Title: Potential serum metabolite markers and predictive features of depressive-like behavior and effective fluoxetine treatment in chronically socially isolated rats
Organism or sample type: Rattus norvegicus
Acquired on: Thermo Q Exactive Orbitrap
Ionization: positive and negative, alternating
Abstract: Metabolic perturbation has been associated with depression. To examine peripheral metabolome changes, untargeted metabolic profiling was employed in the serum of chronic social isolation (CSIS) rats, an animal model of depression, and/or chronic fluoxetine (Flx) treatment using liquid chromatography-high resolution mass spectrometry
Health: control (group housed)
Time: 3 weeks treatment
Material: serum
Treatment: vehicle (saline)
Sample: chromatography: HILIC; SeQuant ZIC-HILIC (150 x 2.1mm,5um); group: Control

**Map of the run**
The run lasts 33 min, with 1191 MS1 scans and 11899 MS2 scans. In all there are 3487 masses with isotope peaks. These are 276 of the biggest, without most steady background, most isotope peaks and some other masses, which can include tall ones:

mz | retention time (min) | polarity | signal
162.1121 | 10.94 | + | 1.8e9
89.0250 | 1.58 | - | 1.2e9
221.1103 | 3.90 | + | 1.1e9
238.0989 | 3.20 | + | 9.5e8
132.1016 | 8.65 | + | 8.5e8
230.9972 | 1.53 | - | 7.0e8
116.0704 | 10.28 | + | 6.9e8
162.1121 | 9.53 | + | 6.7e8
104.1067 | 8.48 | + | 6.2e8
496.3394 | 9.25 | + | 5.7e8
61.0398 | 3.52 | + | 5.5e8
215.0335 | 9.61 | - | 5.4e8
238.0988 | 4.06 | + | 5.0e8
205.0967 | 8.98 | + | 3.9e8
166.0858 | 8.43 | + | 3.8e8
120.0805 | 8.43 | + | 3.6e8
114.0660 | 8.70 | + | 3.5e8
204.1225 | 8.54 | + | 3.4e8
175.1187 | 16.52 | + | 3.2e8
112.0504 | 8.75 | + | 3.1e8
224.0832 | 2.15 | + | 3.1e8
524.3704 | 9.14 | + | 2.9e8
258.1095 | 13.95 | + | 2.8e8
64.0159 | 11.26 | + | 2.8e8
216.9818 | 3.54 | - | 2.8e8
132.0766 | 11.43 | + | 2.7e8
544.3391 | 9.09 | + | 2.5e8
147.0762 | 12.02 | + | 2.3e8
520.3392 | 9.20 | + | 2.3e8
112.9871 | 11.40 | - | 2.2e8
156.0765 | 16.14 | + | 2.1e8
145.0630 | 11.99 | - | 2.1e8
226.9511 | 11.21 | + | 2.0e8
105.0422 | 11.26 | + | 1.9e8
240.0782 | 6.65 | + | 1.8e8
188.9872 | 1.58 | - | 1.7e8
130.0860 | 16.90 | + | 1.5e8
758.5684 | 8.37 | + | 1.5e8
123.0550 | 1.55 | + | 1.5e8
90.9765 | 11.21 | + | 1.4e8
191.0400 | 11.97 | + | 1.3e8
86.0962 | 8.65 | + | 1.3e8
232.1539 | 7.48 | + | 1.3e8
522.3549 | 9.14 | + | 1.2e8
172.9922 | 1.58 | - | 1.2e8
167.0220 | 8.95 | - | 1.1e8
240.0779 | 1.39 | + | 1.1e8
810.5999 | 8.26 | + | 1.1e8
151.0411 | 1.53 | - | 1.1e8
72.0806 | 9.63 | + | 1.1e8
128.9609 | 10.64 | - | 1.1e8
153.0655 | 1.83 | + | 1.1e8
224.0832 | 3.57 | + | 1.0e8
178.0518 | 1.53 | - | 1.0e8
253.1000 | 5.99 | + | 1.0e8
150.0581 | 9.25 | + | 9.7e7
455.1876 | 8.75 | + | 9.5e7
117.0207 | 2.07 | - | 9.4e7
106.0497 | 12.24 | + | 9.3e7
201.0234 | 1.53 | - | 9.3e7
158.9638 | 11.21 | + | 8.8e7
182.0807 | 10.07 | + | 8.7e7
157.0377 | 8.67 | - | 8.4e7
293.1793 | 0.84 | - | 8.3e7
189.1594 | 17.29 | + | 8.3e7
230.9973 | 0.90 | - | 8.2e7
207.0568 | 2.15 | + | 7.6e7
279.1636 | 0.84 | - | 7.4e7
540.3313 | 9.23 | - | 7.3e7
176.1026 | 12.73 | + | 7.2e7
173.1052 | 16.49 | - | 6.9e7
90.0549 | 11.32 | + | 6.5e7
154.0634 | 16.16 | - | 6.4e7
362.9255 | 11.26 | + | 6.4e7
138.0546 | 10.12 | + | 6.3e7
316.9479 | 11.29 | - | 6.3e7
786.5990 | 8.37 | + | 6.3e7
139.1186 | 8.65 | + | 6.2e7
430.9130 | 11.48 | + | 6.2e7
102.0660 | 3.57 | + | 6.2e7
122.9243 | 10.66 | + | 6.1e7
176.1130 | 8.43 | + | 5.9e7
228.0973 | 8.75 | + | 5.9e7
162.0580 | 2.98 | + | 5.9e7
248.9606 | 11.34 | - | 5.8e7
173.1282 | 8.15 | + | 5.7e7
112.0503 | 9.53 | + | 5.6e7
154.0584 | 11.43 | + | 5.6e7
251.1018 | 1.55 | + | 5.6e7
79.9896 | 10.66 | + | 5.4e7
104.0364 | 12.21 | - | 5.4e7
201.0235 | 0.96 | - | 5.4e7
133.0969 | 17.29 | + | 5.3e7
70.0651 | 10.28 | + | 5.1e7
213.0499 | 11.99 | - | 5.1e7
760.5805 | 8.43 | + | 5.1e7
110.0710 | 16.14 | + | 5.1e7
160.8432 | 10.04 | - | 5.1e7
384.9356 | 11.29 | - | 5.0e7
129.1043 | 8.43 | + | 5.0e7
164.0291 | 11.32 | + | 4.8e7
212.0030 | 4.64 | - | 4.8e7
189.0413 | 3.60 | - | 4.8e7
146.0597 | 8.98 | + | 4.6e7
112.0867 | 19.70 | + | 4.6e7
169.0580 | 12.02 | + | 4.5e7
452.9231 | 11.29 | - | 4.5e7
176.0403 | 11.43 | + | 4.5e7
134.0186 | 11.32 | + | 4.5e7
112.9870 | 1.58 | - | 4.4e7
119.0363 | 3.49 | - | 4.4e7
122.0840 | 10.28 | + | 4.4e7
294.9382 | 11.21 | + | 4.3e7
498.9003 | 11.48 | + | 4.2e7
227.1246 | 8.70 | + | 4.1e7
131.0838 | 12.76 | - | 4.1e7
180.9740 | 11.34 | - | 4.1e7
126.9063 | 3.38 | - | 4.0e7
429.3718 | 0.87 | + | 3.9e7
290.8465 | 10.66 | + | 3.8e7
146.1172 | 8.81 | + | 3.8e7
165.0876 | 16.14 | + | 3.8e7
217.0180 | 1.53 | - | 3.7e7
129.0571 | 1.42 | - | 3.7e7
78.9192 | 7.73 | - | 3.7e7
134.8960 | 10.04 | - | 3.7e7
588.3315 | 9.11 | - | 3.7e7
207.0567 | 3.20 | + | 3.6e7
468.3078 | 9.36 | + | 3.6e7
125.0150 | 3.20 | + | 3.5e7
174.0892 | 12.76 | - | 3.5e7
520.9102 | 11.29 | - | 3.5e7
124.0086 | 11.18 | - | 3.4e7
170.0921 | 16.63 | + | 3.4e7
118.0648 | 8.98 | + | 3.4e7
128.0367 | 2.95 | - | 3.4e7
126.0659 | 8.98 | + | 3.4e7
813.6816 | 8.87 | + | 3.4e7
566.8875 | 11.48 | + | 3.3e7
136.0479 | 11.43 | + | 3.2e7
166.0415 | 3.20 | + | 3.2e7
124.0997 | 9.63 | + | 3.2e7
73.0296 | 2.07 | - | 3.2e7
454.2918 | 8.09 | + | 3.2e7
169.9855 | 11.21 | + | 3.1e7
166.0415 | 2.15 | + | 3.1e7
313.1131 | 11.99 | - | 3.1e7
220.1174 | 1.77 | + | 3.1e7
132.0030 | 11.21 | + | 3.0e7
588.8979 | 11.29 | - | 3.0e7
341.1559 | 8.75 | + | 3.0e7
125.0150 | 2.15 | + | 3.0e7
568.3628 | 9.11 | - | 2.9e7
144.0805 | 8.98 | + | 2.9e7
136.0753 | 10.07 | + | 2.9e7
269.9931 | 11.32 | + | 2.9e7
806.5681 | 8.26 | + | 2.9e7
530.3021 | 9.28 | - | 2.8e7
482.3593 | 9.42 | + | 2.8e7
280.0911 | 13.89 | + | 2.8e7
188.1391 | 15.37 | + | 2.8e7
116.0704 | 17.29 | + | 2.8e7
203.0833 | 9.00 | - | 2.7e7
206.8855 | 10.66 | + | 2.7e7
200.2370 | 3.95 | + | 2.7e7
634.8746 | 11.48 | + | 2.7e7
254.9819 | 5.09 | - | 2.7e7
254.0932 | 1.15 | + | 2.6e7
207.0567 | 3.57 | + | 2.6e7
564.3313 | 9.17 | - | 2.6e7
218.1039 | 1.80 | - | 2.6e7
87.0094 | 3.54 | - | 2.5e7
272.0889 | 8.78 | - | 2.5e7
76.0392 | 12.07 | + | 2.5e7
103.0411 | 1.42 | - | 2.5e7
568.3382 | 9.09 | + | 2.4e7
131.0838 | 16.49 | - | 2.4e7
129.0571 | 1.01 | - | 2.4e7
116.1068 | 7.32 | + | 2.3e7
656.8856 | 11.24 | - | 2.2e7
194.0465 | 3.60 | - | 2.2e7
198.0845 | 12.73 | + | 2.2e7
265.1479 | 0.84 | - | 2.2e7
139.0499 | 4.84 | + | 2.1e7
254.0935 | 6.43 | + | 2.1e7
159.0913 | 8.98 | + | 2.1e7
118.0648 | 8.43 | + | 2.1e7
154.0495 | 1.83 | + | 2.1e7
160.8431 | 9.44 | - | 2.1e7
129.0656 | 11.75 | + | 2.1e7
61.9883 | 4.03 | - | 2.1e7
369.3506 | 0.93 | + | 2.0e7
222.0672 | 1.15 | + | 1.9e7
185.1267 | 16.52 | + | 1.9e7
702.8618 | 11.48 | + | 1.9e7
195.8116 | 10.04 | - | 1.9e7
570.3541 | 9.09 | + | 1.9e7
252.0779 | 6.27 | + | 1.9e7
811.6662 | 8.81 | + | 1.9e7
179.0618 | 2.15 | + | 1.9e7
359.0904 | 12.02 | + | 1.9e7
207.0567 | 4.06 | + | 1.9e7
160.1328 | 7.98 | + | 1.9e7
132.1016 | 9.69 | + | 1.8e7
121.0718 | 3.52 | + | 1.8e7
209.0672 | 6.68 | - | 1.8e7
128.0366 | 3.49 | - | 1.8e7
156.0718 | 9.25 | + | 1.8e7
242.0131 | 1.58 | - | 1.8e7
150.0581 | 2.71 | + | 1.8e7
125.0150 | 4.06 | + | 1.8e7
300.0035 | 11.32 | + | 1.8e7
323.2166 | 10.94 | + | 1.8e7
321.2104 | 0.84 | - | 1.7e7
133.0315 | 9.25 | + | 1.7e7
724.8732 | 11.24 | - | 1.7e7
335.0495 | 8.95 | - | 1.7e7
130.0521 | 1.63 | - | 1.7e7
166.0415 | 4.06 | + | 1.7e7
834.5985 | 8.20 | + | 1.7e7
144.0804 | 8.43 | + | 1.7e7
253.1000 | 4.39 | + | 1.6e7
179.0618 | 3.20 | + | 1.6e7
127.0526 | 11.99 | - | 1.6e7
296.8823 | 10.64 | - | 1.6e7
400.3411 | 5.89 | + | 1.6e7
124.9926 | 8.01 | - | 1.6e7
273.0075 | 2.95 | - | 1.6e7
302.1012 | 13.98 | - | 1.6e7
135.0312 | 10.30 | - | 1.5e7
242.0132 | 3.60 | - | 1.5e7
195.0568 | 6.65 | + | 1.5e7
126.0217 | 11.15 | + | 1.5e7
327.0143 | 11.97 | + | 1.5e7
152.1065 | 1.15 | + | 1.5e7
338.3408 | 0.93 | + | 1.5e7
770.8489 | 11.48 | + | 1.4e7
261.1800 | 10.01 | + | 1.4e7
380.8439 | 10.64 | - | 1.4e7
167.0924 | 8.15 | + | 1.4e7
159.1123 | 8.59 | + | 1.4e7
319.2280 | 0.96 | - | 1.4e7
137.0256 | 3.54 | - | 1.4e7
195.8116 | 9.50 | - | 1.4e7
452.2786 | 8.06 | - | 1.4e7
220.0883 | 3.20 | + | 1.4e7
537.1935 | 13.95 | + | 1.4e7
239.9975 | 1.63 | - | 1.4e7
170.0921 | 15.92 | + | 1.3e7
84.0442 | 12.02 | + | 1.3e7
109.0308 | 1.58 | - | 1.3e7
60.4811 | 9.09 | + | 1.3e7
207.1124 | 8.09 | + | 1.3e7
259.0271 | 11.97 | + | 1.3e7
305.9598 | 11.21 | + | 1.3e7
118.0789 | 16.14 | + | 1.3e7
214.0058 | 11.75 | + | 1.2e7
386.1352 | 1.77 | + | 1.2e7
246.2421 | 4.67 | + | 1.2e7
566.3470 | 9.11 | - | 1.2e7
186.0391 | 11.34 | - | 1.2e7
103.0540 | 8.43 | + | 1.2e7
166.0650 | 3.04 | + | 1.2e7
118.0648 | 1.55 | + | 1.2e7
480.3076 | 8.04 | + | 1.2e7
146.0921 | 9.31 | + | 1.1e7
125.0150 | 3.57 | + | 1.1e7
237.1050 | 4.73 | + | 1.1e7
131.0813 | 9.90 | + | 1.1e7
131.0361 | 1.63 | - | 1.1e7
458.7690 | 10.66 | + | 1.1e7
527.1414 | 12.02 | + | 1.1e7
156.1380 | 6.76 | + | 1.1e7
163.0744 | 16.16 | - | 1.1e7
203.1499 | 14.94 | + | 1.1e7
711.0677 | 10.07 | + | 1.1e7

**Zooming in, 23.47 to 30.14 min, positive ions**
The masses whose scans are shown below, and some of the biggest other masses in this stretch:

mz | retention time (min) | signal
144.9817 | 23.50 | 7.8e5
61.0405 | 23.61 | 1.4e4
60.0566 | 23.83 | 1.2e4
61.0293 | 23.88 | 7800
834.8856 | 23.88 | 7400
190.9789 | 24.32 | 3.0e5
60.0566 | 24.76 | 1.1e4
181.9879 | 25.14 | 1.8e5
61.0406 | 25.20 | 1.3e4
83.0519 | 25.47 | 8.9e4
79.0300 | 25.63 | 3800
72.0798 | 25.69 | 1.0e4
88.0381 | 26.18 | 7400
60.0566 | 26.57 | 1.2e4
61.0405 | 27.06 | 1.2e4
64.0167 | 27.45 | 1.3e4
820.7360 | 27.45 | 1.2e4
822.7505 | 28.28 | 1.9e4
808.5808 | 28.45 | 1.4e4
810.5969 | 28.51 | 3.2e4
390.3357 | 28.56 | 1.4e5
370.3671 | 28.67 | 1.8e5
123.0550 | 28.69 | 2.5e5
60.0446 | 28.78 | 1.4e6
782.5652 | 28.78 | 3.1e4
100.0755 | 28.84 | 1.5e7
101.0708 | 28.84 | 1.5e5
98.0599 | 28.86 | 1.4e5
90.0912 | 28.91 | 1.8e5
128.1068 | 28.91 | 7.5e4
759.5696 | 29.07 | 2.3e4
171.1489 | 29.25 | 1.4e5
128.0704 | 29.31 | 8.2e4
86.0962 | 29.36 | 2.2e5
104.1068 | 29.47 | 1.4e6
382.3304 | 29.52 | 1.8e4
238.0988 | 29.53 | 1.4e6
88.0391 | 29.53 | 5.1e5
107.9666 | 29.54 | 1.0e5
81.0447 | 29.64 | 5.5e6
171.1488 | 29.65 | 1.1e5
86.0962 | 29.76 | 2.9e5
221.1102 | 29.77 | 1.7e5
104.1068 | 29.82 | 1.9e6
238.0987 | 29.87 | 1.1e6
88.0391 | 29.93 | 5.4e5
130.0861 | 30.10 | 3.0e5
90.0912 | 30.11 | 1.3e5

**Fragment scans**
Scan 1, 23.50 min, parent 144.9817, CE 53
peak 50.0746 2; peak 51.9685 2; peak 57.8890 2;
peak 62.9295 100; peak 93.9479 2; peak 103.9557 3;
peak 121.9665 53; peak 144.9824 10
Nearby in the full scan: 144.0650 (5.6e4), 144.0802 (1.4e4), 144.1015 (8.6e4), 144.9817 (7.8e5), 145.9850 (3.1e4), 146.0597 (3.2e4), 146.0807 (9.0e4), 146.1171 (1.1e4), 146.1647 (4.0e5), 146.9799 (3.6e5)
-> Likely inorganic or metal-containing ion.

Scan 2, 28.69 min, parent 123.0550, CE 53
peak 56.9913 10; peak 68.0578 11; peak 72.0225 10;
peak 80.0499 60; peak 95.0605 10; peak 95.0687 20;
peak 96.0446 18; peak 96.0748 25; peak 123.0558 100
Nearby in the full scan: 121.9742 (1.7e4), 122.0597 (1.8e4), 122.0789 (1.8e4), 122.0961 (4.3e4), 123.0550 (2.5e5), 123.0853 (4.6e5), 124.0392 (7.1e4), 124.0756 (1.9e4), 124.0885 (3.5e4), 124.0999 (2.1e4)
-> [M+H]+ of C6H6N2O: Nicotinamide, NC(=O)c1cccnc1.
Structure candidates for C6H6N2O [M+H]+, most likely first:
  Nicotinamide, NC(=O)c1cccnc1 (91%)
  something else (9%)
Peak assignments:
  80.0499: C5H6N+
  95.0605: C5H7N2+
  96.0446: C5H6NO+
  123.0558: C6H7N2O+ (precursor)

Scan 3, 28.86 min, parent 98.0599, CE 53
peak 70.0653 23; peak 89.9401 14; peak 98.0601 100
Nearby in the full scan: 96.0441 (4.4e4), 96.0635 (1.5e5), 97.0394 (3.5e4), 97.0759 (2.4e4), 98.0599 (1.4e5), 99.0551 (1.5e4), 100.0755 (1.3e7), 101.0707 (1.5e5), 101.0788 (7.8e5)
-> Ion formula C5H8NO+; adduct and structure open. Another ion of the same compound would help confirm this.
Peak assignments:
  70.0653: C4H8N+
  98.0601: C5H8NO+ (precursor)

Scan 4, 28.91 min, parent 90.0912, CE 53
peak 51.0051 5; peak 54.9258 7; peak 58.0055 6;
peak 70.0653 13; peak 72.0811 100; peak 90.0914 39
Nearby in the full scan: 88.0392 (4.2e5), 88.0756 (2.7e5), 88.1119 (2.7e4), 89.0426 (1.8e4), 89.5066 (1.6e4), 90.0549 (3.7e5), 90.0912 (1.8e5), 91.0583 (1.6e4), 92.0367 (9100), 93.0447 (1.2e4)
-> Likely formula C4H11NO ([M+H]+, ion C4H12NO+).
Structure candidates for C4H11NO [M+H]+, most likely first:
  Dimethylethanolamine, CN(C)CCO (41%)
  2-(ethylamino)ethanol, CCNCCO (10%)
  3-hydroxypropyl(methanidyl)azanium, [CH2-][NH2+]CCCO (5%)
  something else (44%)
Peak assignments:
  72.0811: C4H10N+
  90.0914: C4H12NO+ (precursor)

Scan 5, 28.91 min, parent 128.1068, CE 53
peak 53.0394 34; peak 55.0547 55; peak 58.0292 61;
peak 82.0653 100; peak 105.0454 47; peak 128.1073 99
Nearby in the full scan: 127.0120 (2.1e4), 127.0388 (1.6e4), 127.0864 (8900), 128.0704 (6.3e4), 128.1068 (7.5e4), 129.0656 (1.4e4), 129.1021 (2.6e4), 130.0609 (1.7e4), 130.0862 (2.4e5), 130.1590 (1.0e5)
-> Ion formula C7H14NO+; adduct and structure open.
Structure candidates for C7H13NO [M+H]+, most likely first:
  N-(5-methylhex-4-en-3-ylidene)hydroxylamine, CCC(C=C(C)C)=NO (6%)
  1,5-dimethylpiperidin-2-one, CC1CCC(=O)N(C)C1 (5%)
  something else (89%)
Peak assignments:
  53.0394: C4H5+
  55.0547: C4H7+
  58.0292: C2H4NO+
  82.0653: C5H8N+
  128.1073: C7H14NO+ (precursor)

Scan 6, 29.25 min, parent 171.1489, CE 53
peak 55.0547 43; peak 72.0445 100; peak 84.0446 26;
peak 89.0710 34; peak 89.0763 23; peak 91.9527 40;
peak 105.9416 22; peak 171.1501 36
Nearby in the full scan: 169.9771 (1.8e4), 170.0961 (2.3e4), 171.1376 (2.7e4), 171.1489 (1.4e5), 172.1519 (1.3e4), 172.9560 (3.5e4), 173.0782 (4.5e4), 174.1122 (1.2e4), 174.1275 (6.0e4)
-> Likely formula C9H18N2O ([M+H]+, ion C9H19N2O+).
Structure candidates for C9H18N2O [M+H]+, most likely first:
  3-Cyclohexyl-1,1-dimethylurea, CN(C)C(=O)NC1CCCCC1 (28%)
  N,N,4,4,6-pentamethyl-5,6-dihydro-1,3-oxazin-2-amine, CC1CC(C)(C)N=C(N(C)C)O1 (4%)
  something else (68%)
Peak assignments:
  55.0547: C4H7+
  72.0445: C3H6NO+
  84.0446: C4H6NO+
  89.0710: C3H9N2O+
  171.1501: C9H19N2O+ (precursor)

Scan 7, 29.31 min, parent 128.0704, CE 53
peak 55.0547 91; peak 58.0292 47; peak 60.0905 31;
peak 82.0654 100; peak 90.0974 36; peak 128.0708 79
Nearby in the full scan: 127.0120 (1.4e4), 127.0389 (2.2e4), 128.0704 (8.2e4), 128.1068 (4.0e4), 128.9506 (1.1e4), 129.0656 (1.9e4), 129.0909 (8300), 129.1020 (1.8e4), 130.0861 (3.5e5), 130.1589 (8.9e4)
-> Ion formula C6H10NO2+; adduct and structure open.
Structure candidates for C6H9NO2 [M+H]+, most likely first:
  2,3,4,5-tetrahydropyridine-2-carboxylic acid, O=C(O)C1CCCC=N1 (27%)
  4-Methylene-proline, C=C1CNC(C(=O)O)C1 (12%)
  3-azabicyclo[3.1.0]hexane-2-carboxylic acid, O=C(O)C1NCC2CC21 (5%)
  something else (56%)
Peak assignments:
  55.0547: C4H7+
  58.0292: C2H4NO+
  82.0654: C5H8N+
  128.0708: C6H10NO2+ (precursor)

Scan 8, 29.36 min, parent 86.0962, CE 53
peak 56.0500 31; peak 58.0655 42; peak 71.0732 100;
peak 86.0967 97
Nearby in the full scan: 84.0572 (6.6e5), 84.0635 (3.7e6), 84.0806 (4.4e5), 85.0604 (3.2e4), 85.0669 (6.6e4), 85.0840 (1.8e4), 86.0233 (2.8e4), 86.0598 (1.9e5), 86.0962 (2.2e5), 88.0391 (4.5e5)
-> Ion formula C5H12N+; adduct and structure open. Likely class: Organonitrogen compounds.
Peak assignments:
  56.0500: C3H6N+
  58.0655: C3H8N+
  86.0967: C5H12N+ (precursor)

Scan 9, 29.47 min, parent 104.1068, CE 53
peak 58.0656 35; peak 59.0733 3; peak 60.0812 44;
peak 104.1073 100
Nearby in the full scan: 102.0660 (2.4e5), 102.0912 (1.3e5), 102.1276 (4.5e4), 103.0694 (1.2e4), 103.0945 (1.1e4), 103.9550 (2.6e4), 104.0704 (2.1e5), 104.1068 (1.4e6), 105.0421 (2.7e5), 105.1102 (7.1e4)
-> [M]+ of C5H14NO: Choline, C[N+](C)(C)CCO.
Structure candidates for C5H14NO [M]+, most likely first:
  Choline, C[N+](C)(C)CCO (92%)
  something else (8%)
Peak assignments:
  58.0656: C3H8N+ dimethyliminium
  60.0812: C3H10N+ protonated trimethylamine
  104.1073: C5H14NO+ (precursor)

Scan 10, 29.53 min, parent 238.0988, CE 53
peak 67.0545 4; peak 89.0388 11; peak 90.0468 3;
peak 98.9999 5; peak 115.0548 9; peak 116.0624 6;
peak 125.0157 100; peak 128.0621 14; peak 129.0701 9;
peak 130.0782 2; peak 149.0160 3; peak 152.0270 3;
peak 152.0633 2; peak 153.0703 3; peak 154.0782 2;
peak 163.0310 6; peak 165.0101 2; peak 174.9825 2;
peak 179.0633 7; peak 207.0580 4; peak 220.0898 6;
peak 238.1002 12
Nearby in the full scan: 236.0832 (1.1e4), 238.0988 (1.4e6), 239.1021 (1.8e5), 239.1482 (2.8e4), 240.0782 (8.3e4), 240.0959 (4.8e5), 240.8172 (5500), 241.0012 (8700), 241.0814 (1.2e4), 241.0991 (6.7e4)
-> Putatively Ketamine (C13H16ClNO, [M+H]+): CNC1(c2ccccc2Cl)CCCCC1=O.
Peak assignments:
  67.0545: C5H7+
  89.0388: C7H5+
  98.9999: C5H4Cl+
  115.0548: C9H7+
  125.0157: C7H6Cl+ chlorobenzyl
  128.0621: C10H8+•
  129.0701: C10H9+
  149.0160: C9H6Cl+
  152.0270: C8H7ClN+
  163.0310: C10H8Cl+
  165.0101: C9H6ClO+
  238.1002: C13H17ClNO+ (precursor)

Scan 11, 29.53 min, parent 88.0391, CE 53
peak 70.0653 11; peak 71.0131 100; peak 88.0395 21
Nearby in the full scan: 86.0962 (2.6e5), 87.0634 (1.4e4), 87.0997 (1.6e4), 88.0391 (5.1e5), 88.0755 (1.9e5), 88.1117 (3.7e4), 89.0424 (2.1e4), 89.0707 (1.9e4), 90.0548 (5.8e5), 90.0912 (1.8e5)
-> Ion formula C3H6NO2+; adduct and structure open.
Peak assignments:
  71.0131: C3H3O2+
  88.0395: C3H6NO2+ (precursor)

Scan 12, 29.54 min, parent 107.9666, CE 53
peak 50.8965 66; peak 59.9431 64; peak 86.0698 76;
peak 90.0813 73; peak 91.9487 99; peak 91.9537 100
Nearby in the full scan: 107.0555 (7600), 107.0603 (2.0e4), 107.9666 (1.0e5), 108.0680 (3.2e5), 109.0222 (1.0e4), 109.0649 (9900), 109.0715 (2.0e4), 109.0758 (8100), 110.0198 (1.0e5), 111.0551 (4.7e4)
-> Likely inorganic or metal-containing ion. The spectrum may be mixed.

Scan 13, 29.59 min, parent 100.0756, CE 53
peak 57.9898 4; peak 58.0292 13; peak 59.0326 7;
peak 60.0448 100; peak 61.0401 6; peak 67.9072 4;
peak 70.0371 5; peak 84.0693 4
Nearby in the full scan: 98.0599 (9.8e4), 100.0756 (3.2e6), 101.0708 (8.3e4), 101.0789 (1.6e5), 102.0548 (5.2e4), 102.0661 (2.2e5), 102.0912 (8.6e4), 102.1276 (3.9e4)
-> Ion formula C5H10NO+; adduct and structure open.
Peak assignments:
  58.0292: C2H4NO+
  60.0448: C2H6NO+

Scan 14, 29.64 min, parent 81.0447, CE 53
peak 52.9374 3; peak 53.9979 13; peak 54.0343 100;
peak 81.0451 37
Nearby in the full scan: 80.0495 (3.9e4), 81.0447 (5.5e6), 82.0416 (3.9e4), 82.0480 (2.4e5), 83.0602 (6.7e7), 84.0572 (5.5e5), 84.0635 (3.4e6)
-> Ion formula C4H5N2+; adduct and structure open.
Structure candidates for C4H4N2 [M+H]+, most likely first:
  Pyrimidine, c1cncnc1 (37%)
  Pyrazine, c1cnccn1 (16%)
  Pyridazine, c1ccnnc1 (5%)
  something else (42%)
Peak assignments:
  54.0343: C3H4N+
  81.0451: C4H5N2+ (precursor)

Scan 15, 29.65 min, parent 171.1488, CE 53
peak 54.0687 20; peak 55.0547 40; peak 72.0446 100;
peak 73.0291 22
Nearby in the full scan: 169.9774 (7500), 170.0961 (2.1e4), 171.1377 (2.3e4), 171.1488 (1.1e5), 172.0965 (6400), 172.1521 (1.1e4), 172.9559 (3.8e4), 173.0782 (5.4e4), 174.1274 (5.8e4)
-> Ion formula C9H19N2O+; adduct and structure open.
Structure candidates for C9H18N2O [M+H]+, most likely first:
  3-Cyclohexyl-1,1-dimethylurea, CN(C)C(=O)NC1CCCCC1 (13%)
  something else (87%)
Peak assignments:
  55.0547: C4H7+
  72.0446: C3H6NO+

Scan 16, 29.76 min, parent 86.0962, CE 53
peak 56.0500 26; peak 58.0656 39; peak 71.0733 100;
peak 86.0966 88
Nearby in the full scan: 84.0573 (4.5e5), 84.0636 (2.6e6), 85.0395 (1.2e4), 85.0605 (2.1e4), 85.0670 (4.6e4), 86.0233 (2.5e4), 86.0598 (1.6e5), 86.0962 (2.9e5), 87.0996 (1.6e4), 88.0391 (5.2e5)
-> Ion formula C5H12N+; adduct and structure open. Likely class: Organonitrogen compounds.
Peak assignments:
  56.0500: C3H6N+
  58.0656: C3H8N+
  86.0966: C5H12N+ (precursor)

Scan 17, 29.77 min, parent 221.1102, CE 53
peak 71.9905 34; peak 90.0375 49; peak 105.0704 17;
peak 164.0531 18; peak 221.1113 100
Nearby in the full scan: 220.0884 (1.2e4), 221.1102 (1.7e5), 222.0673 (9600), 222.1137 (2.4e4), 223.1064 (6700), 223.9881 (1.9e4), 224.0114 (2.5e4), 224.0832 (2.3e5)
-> [M+H]+ of C12H16N2S: Xylazine, Cc1cccc(C)c1NC1=NCCCS1, or an isomer much like it. Likely class: Benzene and substituted derivatives.
Structure candidates for C12H16N2S [M+H]+, most likely first:
  Xylazine, Cc1cccc(C)c1NC1=NCCCS1 (46%)
  something else (54%)
Peak assignments:
  71.9905: C2H2NS+
  90.0375: C3H8NS+
  105.0704: C8H9+
  164.0531: C9H10NS+
  221.1113: C12H17N2S+ (precursor)

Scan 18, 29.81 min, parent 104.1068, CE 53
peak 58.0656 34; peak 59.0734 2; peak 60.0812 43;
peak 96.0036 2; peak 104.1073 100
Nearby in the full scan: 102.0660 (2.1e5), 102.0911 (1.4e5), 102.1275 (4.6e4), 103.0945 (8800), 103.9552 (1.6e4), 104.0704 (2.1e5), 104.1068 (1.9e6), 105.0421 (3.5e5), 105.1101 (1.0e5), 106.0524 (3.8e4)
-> [M]+ of C5H14NO: Choline, C[N+](C)(C)CCO. Likely class: Organonitrogen compounds.
Structure candidates for C5H14NO [M]+, most likely first:
  Choline, C[N+](C)(C)CCO (92%)
  something else (8%)
Peak assignments:
  58.0656: C3H8N+ dimethyliminium
  60.0812: C3H10N+ protonated trimethylamine
  104.1073: C5H14NO+ (precursor)

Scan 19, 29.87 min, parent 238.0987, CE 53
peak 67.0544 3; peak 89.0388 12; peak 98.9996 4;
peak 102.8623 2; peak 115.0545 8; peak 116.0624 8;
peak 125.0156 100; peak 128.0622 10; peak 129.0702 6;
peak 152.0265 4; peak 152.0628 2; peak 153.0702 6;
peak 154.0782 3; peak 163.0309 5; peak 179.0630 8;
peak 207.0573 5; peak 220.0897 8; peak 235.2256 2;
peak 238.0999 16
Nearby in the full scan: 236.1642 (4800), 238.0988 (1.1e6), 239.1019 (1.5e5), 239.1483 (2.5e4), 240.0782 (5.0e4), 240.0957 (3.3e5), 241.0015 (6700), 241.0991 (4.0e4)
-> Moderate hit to Ketamine, CNC1(c2ccccc2Cl)CCCCC1=O; C13H16ClNO as [M+H]+. The formula is firmer than the structure.
Peak assignments:
  67.0544: C5H7+
  89.0388: C7H5+
  98.9996: C5H4Cl+
  115.0545: C9H7+
  125.0156: C7H6Cl+
  129.0702: C10H9+
  152.0265: C8H7ClN+
  163.0309: C10H8Cl+
  238.0999: C13H17ClNO+ (precursor)

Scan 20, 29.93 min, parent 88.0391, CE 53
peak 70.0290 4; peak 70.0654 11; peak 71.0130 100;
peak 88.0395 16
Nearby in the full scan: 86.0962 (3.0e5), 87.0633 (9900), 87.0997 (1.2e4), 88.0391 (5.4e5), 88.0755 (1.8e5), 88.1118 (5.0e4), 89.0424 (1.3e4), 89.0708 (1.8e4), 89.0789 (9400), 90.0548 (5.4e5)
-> Ion formula C3H6NO2+; adduct and structure open.
Peak assignments:
  70.0290: C3H4NO+
  71.0130: C3H3O2+
  88.0395: C3H6NO2+ (precursor)

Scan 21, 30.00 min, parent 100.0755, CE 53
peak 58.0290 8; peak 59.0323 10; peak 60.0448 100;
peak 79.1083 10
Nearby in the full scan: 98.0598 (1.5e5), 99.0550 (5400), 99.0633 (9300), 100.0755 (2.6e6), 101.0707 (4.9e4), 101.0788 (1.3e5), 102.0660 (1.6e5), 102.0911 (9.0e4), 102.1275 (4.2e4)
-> Ion formula C5H10NO+; adduct and structure open.
Peak assignments:
  58.0290: C2H4NO+
  60.0448: C2H6NO+

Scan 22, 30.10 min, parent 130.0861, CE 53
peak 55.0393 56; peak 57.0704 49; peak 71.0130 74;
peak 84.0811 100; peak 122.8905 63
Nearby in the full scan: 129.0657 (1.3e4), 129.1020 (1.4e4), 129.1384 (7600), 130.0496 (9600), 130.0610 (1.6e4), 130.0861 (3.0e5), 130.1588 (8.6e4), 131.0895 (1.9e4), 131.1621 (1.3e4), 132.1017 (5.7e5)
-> Ion formula C6H12NO2+; adduct and structure open.
Structure candidates for C6H11NO2 [M+H]+, most likely first:
  3-methylenenorvaline, C=C(CC)C(N)C(=O)O (13%)
  (4-methylpyrrolidin-2-yl) formate, CC1CNC(OC=O)C1 (9%)
  Pipecolic acid, O=C(O)C1CCCCN1 (4%)
  something else (74%)
Peak assignments:
  57.0704: C4H9+
  71.0130: C3H3O2+
  84.0811: C5H10N+

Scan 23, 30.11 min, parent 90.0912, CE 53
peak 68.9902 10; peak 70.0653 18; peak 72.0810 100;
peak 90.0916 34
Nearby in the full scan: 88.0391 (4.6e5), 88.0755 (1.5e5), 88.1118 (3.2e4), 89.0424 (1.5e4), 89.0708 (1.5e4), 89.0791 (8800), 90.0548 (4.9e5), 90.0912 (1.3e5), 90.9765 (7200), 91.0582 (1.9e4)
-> Likely formula C4H11NO ([M+H]+, ion C4H12NO+).
Structure candidates for C4H11NO [M+H]+, most likely first:
  Dimethylethanolamine, CN(C)CCO (41%)
  2-(ethylamino)ethanol, CCNCCO (10%)
  propan-2-yloxymethanamine, CC(C)OCN (3%)
  something else (46%)
Peak assignments:
  72.0810: C4H10N+
  90.0916: C4H12NO+ (precursor)

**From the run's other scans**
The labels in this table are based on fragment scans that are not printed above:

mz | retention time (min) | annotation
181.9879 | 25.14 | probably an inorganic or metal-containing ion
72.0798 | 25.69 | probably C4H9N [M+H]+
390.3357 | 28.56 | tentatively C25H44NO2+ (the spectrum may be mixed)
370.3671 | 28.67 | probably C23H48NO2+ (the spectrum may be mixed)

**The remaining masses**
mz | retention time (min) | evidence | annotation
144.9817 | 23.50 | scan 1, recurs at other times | probably an inorganic or metal-containing ion (perhaps background, or a peak's tail)
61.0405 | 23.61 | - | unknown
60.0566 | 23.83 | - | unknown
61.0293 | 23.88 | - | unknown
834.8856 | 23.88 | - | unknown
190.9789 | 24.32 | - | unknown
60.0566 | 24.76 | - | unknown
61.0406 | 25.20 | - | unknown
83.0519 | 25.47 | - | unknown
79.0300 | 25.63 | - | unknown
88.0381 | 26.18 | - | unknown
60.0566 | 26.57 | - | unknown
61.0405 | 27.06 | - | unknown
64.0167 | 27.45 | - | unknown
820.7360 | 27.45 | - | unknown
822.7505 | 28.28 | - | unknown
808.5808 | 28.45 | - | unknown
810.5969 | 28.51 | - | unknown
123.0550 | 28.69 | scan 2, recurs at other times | Nicotinamide, C6H6N2O [M+H]+ (perhaps background, or a peak's tail)
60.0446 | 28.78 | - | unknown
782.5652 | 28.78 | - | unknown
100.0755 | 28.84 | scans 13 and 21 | C5H10NO+
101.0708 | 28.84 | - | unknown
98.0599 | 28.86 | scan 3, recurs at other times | probably C5H8NO+ (perhaps background, or a peak's tail)
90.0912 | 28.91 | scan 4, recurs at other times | probably C4H11NO [M+H]+ (perhaps background, or a peak's tail)
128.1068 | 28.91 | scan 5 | C7H14NO+
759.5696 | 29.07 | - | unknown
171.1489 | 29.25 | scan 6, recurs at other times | probably C9H18N2O [M+H]+ (perhaps background, or a peak's tail)
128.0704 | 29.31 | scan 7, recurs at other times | C6H10NO2+ (perhaps background, or a peak's tail)
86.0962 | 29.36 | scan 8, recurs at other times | C5H12N+ (perhaps background, or a peak's tail)
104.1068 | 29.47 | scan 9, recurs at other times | Choline, C5H14NO [M]+ (perhaps background, or a peak's tail)
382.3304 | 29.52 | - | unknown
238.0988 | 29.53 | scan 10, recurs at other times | putatively Ketamine, C13H16ClNO [M+H]+ (perhaps background, or a peak's tail)
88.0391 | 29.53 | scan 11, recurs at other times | C3H6NO2+ (perhaps background, or a peak's tail)
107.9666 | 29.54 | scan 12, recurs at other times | probably an inorganic or metal-containing ion (perhaps background, or a peak's tail)
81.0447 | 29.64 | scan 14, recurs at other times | C4H5N2+ (perhaps background, or a peak's tail)
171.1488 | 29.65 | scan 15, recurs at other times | C9H19N2O+ (perhaps background, or a peak's tail)
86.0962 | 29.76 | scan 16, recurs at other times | C5H12N+ (perhaps background, or a peak's tail)
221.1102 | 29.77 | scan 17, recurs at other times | Xylazine or an isomer, C12H16N2S [M+H]+ (perhaps background, or a peak's tail)
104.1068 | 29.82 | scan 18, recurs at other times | Choline, C5H14NO [M]+ (perhaps background, or a peak's tail)
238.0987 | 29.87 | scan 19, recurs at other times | tentatively Ketamine or an isomer, C13H16ClNO [M+H]+ (perhaps background, or a peak's tail)
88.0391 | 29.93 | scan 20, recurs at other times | C3H6NO2+ (perhaps background, or a peak's tail)
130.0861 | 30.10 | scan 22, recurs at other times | C6H12NO2+ (perhaps background, or a peak's tail)
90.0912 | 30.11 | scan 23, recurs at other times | probably C4H11NO [M+H]+ (perhaps background, or a peak's tail)